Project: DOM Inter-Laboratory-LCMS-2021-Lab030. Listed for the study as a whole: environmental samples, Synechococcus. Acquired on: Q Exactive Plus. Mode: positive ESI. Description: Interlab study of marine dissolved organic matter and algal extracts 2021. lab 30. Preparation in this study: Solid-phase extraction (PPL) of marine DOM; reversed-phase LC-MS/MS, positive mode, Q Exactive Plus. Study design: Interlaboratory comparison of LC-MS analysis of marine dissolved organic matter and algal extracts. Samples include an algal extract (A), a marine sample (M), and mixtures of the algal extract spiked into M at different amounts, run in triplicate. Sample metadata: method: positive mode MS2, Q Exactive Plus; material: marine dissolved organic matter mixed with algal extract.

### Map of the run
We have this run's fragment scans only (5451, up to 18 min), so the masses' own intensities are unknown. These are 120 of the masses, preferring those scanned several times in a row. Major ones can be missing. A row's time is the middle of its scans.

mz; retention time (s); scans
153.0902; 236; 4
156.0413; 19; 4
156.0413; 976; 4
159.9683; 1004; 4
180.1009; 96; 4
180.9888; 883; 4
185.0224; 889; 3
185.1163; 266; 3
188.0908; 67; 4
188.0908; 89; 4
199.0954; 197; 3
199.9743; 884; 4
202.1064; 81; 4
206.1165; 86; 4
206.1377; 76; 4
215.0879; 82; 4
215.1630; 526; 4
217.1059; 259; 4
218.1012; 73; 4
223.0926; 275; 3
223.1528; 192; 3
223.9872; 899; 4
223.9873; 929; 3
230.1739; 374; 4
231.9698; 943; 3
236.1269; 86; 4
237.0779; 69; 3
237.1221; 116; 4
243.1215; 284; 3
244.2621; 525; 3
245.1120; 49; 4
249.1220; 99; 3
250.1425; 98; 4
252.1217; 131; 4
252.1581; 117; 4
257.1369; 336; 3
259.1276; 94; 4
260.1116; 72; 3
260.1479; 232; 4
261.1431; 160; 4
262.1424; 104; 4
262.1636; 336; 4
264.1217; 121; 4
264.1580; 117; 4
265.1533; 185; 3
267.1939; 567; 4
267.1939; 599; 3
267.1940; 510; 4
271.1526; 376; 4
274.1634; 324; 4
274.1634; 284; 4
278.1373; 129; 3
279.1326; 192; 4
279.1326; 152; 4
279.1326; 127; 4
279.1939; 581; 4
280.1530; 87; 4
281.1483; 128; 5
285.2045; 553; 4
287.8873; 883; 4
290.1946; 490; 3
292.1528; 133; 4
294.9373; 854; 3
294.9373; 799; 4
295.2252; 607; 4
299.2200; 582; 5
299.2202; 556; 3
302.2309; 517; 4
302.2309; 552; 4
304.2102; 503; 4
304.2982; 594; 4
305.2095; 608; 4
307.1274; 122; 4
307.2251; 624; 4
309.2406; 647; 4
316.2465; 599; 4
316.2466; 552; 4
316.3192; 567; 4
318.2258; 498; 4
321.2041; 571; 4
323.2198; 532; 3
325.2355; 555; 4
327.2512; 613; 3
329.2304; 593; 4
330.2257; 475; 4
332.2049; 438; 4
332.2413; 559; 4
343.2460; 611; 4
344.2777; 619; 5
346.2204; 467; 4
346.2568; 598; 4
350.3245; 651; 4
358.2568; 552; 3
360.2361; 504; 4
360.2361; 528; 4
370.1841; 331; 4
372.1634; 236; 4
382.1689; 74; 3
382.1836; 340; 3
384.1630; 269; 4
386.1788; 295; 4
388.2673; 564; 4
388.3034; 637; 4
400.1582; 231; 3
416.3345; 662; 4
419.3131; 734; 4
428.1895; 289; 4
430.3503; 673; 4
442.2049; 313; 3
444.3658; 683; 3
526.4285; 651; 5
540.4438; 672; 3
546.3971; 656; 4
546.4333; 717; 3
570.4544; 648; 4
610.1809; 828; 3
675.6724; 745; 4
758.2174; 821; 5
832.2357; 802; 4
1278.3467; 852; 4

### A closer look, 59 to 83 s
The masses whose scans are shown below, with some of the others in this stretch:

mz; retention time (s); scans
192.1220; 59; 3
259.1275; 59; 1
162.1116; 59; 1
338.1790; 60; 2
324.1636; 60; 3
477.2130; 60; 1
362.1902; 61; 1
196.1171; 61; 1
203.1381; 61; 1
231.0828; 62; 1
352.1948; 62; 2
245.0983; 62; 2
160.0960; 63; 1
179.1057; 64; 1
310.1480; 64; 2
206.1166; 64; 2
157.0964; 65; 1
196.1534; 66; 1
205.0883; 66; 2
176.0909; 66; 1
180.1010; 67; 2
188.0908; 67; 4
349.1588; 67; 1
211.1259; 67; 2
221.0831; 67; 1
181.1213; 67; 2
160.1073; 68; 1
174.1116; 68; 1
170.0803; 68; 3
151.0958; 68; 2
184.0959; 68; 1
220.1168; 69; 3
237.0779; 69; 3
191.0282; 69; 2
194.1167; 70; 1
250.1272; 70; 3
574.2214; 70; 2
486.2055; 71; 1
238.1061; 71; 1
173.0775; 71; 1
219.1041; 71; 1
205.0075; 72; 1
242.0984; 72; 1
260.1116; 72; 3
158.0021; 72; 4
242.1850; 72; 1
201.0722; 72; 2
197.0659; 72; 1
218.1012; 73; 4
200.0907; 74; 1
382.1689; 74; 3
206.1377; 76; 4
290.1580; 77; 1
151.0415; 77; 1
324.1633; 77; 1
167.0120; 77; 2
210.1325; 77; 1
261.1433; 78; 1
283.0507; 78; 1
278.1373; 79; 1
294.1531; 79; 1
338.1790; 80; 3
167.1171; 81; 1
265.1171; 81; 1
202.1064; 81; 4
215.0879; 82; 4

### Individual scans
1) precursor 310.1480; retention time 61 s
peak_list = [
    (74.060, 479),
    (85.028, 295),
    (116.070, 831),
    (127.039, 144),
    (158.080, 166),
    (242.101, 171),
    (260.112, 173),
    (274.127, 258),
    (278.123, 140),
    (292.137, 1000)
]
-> Fragments: 292.137 C12H22NO7+, 116.070 C5H10NO2+. The ion is C12H24NO8+.

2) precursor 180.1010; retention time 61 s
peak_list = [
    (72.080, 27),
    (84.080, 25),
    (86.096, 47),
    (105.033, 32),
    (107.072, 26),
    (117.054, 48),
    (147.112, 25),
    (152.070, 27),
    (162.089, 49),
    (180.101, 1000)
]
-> Neutral losses: C2H4 to 152.070. Ion C10H14NO2+, likely [M+H]+ of C10H13NO2; structure open.

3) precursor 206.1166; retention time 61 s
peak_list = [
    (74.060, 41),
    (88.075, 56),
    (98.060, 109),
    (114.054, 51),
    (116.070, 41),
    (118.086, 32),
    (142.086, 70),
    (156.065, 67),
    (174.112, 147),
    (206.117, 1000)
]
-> Ion C12H16NO2+, likely [M+H]+ of C12H15NO2; structure open.

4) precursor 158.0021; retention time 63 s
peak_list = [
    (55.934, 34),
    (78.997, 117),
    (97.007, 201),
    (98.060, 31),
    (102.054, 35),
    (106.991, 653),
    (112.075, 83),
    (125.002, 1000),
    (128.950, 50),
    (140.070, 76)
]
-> No confident formula. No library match.

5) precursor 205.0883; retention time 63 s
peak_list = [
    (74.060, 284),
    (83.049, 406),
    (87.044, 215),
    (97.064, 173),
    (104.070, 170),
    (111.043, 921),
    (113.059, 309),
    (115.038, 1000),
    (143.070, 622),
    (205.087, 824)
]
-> Assigned product ions: 143.070 C7H11O3+, 115.038 C5H7O3+, 111.043 C6H7O2+. Best ion formula, uncertain: C9H17O3S+.
Possible structures for C9H17O3S [M]+ (probability): 0.14 COC(=O)CCC(=O)CC[S+](C)C (in silico) | 0.86 something else

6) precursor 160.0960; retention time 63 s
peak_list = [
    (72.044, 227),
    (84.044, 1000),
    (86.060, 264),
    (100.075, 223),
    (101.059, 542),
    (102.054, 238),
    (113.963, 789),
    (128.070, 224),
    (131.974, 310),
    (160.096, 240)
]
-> Assigned product ions: 101.059 C5H9O2+, 84.044 C4H6NO+. The ion is C7H14NO3+. Possibly formed in the source.

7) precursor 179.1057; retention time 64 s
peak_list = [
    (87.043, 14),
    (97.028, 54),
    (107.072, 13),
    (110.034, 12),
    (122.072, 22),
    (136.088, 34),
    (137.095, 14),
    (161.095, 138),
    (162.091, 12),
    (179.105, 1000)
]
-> Assigned product ions: 161.095 C11H13O+, 97.028 C5H5O2+, 87.043 C4H7O2+. The ion is C11H15O2+.

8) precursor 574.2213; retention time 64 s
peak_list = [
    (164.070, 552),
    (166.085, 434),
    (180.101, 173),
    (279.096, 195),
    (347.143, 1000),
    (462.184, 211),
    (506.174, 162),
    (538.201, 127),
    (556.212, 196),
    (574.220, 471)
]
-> Neutral losses: H2O to 556.212, 2 H2O to 538.201. Low-mass fragments fit 166.085 C9H12NO2+. Candidate ion formulas, none certain: C24H36N3O13+, score 0.47. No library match.

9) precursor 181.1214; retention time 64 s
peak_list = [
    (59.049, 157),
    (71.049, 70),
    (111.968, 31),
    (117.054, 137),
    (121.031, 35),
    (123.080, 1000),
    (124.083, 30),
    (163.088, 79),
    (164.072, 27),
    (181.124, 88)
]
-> Ion C11H17O2+, likely [M+H]+ of C11H16O2; structure open. This scan alone may not settle the call.

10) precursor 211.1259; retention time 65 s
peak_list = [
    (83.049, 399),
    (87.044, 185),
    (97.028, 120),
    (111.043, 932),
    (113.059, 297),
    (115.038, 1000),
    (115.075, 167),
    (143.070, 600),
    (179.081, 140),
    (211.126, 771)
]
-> No confident formula. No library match.

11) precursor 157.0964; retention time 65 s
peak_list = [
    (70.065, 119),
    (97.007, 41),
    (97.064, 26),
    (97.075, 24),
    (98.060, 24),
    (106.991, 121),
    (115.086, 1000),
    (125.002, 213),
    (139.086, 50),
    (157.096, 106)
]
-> Assigned product ions: 139.086 C7H11N2O+, 115.086 C5H11N2O+, 70.065 C4H8N+. Ion C7H13N2O2+, likely [M+H]+ of C7H12N2O2; structure open.

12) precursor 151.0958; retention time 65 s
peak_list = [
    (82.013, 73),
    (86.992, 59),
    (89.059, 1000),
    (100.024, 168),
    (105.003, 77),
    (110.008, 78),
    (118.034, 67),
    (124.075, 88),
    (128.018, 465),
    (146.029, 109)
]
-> [M+H]+ of C6H14O4; a weak lead is Triethylene glycol, OCCOCCOCCO or something close to it. Likely class: Organooxygen compounds.
Possible structures for C6H14O4 [M+H]+ (probability): 0.47 Triethylene glycol, OCCOCCOCCO | 0.53 something else

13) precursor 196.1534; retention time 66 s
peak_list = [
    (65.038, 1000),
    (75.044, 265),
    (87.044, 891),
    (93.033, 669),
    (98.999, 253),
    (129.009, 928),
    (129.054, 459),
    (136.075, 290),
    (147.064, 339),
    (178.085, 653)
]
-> Best ion formula, uncertain: C8H22NO4+. The call may need more than this one scan.

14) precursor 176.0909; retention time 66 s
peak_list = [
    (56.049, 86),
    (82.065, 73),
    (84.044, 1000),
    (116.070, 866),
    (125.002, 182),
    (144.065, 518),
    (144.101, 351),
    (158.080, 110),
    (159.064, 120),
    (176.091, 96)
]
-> Neutral losses: NH3 to 159.064, H2O to 158.080, CH4O to 144.065, C2H4O2 to 116.070. Assigned ions: 159.064 C7H11O4+, 144.065 C6H10NO3+, 116.070 C5H10NO2+, 84.044 C4H6NO+. Tentatively dimethyl 2-aminopentanedioate, COC(=O)CCC(N)C(=O)OC (C7H13NO4, [M+H]+). Likely class: Carboxylic acids and derivatives.
Possible structures for C7H13NO4 [M+H]+ (probability): 0.68 dimethyl 2-aminopentanedioate, COC(=O)CCC(N)C(=O)OC | 0.32 something else

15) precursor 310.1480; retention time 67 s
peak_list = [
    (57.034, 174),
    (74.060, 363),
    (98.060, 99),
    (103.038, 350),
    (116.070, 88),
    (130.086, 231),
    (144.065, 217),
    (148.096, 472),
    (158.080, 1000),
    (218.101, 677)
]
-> Neutral losses: C6H10O5 to 148.096, C6H12O6 to 130.086. Fragments: 218.101 C9H16NO5+, 158.080 C7H12NO3+, 148.096 C6H14NO3+, 130.086 C6H12NO2+, 103.038 C4H7O3+, 74.060 C3H8NO+. Ion C12H24NO8+, likely [M+H]+ of C12H23NO8; structure open.
Possible structures for C12H23NO8 [M+H]+ (probability): 0.07 COC1OC(CC2(CO)NCC(O)C2O)C(O)C(O)C1O | 0.05 COC1OC(CN2CC(O)C(O)C2CO)C(O)C(O)C1O | 0.88 something else

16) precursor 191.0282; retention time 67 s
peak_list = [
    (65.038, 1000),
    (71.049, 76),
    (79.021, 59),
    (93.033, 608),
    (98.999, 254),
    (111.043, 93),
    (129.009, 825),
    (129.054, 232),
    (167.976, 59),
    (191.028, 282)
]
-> Low-mass fragments fit 65.038 C5H5+. No confident formula. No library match.

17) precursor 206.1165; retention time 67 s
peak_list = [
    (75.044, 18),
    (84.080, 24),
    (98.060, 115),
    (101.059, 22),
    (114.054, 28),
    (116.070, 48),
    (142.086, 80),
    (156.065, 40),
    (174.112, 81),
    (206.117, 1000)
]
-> Assigned ions: 142.086 C7H12NO2+, 116.070 C5H10NO2+, 114.054 C5H8NO2+, 101.059 C5H9O2+, 98.060 C5H8NO+, 84.080 C5H10N+. Ion C12H16NO2+, likely [M+H]+ of C12H15NO2; structure open.

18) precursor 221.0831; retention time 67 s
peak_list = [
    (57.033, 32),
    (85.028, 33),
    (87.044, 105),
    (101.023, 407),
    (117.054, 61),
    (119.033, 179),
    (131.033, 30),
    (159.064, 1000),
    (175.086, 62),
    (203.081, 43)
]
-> Ion C9H17O4S+, likely [M]+ of C9H17O4S; structure open.
Possible structures for C9H17O4S [M]+ (probability): 0.12 COC(=O)CC(=O)OCCC[S+](C)C (in silico) | 0.88 something else

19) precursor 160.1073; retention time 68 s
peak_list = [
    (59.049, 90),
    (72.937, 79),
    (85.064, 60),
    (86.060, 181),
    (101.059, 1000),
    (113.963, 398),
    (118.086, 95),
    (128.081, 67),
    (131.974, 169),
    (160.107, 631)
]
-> Ion C6H14N3O2+, likely [M+H]+ of C6H13N3O2; structure open. Likely class: Carboxylic acids and derivatives.
Possible structures for C6H13N3O2 [M+H]+ (probability): 0.35 Guanidinobutyric acid methyl ester, COC(=O)CCCNC(=N)N | 0.65 something else

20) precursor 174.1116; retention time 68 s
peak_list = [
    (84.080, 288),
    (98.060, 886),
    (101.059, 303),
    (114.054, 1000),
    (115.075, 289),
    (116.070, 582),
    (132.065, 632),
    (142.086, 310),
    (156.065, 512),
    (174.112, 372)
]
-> The ion is C8H16NO3+.

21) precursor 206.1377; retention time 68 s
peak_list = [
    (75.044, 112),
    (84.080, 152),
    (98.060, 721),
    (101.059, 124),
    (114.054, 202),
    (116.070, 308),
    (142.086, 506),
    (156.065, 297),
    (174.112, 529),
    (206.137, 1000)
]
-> Neutral losses: CH4O to 174.112. Fragment formulas: 174.112 C8H16NO3+, 142.086 C7H12NO2+, 116.070 C5H10NO2+, 101.059 C5H9O2+, 98.060 C5H8NO+, 84.080 C5H10N+. Ion C9H20NO4+, likely [M+H]+ of C9H19NO4; structure open.

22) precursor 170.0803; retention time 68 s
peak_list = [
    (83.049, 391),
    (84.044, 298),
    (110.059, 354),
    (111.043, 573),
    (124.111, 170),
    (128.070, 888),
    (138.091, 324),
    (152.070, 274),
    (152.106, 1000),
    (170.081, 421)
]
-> Neutral losses: H2O to 152.070, C2H2O to 128.070, C2H4O2 to 110.059. The ion is C8H12NO3+. Possibly formed in the source.

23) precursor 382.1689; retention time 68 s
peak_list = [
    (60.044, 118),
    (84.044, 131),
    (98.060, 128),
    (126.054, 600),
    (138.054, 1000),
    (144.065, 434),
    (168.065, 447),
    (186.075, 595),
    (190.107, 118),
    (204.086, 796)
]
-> Ion C15H28NO10+, likely [M+H]+ of C15H27NO10; structure open. Likely class: Organooxygen compounds.

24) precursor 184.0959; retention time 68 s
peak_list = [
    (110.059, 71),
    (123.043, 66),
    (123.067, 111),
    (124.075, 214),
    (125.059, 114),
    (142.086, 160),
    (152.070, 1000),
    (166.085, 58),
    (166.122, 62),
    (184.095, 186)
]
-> The ion is C9H14NO3+.

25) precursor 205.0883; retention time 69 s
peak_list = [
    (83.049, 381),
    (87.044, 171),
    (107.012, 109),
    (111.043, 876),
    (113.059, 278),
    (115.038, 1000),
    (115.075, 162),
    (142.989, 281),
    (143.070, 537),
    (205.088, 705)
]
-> Peaks explained: 143.070 C7H11O3+, 115.038 C5H7O3+, 111.043 C6H7O2+, 83.049 C5H7O+. Best ion formula, uncertain: C9H17O3S+.
Possible structures for C9H17O3S [M]+ (probability): 0.14 COC(=O)CCC(=O)CC[S+](C)C (in silico) | 0.86 something else

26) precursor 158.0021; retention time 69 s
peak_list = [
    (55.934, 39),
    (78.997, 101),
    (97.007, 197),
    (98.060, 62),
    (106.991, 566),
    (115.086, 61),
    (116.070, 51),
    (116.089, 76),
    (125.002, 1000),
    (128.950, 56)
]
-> No confident formula. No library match.

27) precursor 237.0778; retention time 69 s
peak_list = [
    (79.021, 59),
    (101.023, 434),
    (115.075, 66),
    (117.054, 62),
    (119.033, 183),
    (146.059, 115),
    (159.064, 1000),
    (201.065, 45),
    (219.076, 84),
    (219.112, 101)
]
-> Low-mass fragments fit 159.064 C7H11O4+, 119.033 C4H7O4+, 117.054 C5H9O3+, 115.075 C6H11O2+, 101.023 C4H5O3+. Candidate ion formulas, none certain: C9H17O5S+, score 0.47. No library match.

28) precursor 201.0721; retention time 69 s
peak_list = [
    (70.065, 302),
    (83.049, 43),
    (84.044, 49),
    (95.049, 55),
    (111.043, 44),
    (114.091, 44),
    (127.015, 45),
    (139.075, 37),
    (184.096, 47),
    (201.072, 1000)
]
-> No confident formula. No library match.

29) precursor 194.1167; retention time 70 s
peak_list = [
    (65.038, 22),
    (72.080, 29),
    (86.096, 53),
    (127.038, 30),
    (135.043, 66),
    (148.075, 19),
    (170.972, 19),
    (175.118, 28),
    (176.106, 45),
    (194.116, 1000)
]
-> Neutral losses: H2O to 176.106, C2H6O to 148.075, C3H9N to 135.043. Low-mass fragments fit 148.075 C9H10NO+, 86.096 C5H12N+, 72.080 C4H10N+, 65.038 C5H5+. Commonly read as 86.096 (leucine or isoleucine immonium), though other structures fit. Candidate ion formulas, none certain: C11H16NO2+, score 0.87. Top candidate: [M+H]+ of C11H15NO2. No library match.

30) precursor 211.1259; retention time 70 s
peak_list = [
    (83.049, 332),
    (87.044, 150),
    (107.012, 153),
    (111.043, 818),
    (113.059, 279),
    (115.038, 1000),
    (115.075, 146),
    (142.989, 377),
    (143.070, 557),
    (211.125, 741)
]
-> No confident formula. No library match.

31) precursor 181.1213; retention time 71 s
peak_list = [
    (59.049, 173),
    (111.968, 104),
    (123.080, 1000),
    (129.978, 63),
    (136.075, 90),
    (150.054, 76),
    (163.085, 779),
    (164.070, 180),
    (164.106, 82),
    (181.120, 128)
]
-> Ion C11H17O2+, likely [M+H]+ of C11H16O2; structure open.

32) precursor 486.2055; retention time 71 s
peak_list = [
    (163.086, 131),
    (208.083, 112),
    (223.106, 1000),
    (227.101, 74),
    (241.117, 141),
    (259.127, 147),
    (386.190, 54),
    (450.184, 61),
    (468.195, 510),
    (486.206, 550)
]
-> Neutral losses: H2O to 468.195. Best ion formula, uncertain: C21H32N3O10+.

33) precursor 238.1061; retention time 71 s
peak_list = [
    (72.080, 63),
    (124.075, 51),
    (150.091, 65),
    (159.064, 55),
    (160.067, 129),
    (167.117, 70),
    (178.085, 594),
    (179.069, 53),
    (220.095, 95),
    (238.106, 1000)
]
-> Ion C12H16NO4+, likely [M+H]+ of C12H15NO4; structure open.

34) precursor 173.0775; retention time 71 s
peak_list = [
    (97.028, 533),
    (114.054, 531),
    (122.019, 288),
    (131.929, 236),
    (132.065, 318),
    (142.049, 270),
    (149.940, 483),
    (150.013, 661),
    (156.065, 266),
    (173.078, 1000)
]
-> Elutes with scan 12, and the two masses fit one molecule, C6H14O4, as [M+H]+ there and [M+Na]+ here. Going by this scan only: Low-mass fragments fit 142.049 C6H8NO3+, 132.065 C5H10NO3+, 114.054 C5H8NO2+, 97.028 C5H5O2+. No confident formula. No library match.

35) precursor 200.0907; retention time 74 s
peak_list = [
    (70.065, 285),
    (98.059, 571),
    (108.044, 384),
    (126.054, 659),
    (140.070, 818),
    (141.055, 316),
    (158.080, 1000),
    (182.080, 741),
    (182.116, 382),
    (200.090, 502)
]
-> Peaks explained: 182.080 C9H12NO3+, 158.080 C7H12NO3+, 140.070 C7H10NO2+. The ion is C9H14NO4+. Possibly formed in the source.

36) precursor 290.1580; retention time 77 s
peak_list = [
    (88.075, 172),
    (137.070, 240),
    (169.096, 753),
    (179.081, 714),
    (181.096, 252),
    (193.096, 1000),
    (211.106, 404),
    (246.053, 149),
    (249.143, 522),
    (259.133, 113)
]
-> Low-mass fragments fit 169.096 C8H13N2O2+, 137.070 C7H9N2O+, 88.075 C4H10NO+. No confident formula. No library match.

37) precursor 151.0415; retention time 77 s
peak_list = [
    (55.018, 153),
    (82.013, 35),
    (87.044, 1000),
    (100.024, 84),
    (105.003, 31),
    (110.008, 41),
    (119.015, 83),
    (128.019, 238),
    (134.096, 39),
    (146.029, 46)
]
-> Ion C5H11O3S+, likely [M+H]+ of C5H10O3S; structure open.

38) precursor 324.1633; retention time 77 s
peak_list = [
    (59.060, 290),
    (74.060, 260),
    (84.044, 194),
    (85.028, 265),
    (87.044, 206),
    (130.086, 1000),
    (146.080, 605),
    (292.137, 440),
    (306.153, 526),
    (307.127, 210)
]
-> Neutral losses: H2O to 306.153, CH4O to 292.137. The ion is C13H26NO8+. Likely class: Organooxygen compounds. This scan alone may not settle the call.

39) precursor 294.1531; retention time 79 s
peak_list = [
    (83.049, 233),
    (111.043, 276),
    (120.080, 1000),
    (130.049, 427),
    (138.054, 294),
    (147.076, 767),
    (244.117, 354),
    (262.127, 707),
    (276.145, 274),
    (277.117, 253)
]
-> Neutral losses: CH4O to 262.127. Ion C12H24NO7+, likely [M+H]+ of C12H23NO7; structure open.
Possible structures for C12H23NO7 [M+H]+ (probability): 0.10 COC1OC(C)C(NC(=O)C(O)CCO)C(O)C1OC | 0.90 something else

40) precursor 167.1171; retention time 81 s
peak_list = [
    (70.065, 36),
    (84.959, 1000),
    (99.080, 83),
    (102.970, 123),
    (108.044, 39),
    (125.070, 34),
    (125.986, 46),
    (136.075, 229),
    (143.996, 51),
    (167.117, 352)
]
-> Neutral losses: CH5N to 136.075. Best ion formula, uncertain: C9H15N2O+. The call may need more than this one scan. Much of the strong signal is not assigned to this ion.

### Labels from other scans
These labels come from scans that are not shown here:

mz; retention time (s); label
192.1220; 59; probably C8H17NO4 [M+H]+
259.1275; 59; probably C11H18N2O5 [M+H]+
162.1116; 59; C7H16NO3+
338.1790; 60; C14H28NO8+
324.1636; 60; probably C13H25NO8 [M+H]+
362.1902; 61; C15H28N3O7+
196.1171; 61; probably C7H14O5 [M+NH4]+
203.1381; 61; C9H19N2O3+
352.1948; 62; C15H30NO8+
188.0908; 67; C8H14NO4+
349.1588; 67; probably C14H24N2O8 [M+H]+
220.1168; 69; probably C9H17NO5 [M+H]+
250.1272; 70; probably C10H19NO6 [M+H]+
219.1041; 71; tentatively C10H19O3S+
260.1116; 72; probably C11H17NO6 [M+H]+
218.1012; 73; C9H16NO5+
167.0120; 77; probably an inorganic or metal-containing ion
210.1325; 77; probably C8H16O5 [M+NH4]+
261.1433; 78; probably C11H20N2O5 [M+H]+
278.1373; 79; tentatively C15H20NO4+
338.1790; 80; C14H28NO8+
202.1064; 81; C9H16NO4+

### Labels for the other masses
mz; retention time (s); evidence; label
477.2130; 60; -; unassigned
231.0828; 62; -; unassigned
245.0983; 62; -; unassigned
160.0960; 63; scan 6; C7H14NO3+
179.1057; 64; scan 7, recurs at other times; C11H15O2+ (perhaps background, or a peak's tail)
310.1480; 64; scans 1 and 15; probably C12H23NO8 [M+H]+
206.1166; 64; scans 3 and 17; probably C12H15NO2 [M+H]+
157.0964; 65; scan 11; probably C7H12N2O2 [M+H]+
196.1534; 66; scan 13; tentatively C8H22NO4+
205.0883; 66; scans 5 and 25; tentatively C9H17O3S+
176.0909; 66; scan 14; tentatively dimethyl 2-aminopentanedioate, C7H13NO4 [M+H]+
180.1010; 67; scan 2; probably C10H13NO2 [M+H]+
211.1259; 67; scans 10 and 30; unassigned
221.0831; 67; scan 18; probably C9H17O4S [M]+
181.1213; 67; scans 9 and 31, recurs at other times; probably C11H16O2 [M+H]+ (perhaps background, or a peak's tail)
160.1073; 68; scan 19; probably C6H13N3O2 [M+H]+
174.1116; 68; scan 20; C8H16NO3+
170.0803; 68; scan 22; C8H12NO3+
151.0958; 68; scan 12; tentatively Triethylene glycol or an isomer, C6H14O4 [M+H]+, usually a lab contaminant
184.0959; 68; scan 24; C9H14NO3+
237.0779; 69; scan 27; unassigned
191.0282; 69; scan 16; unassigned
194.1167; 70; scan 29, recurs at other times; unassigned (perhaps background, or a peak's tail)
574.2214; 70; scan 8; unassigned
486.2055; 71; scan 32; tentatively C21H32N3O10+
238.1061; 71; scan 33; probably C12H15NO4 [M+H]+
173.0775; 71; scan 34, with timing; probably [M+Na]+ of the molecule that gives 151.0958 (tentatively Triethylene glycol or an isomer), usually a lab contaminant
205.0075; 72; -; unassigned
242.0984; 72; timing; probably [M+Na]+ of the molecule that gives 220.1168 (C9H17NO5)
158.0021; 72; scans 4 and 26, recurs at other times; unassigned (perhaps background, or a peak's tail)
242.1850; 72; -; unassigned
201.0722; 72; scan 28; unassigned
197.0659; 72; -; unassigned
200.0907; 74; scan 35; C9H14NO4+
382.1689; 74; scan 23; probably C15H27NO10 [M+H]+
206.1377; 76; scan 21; probably C9H19NO4 [M+H]+
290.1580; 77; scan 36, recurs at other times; unassigned (perhaps background, or a peak's tail)
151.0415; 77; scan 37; probably C5H10O3S [M+H]+
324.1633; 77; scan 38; probably C13H26NO8+
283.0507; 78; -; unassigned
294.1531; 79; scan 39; probably C12H23NO7 [M+H]+
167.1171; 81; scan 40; tentatively C9H15N2O+ (the spectrum may be mixed)
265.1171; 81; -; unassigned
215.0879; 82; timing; probably [M+Na]+ of the molecule that gives 210.1325 (C8H16O5)

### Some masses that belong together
- At 68 s, 2 masses probably come from one molecule, tentatively Triethylene glycol or an isomer (C6H14O4), usually a lab contaminant: 151.0958 [M+H]+ and 173.0775 [M+Na]+.
- At 69 s, 2 masses probably come from one molecule, C9H17NO5: 220.1168 [M+H]+ and 242.0984 [M+Na]+.
- At 77 s, 2 masses probably come from one molecule, C8H16O5: 210.1325 [M+NH4]+ and 215.0879 [M+Na]+.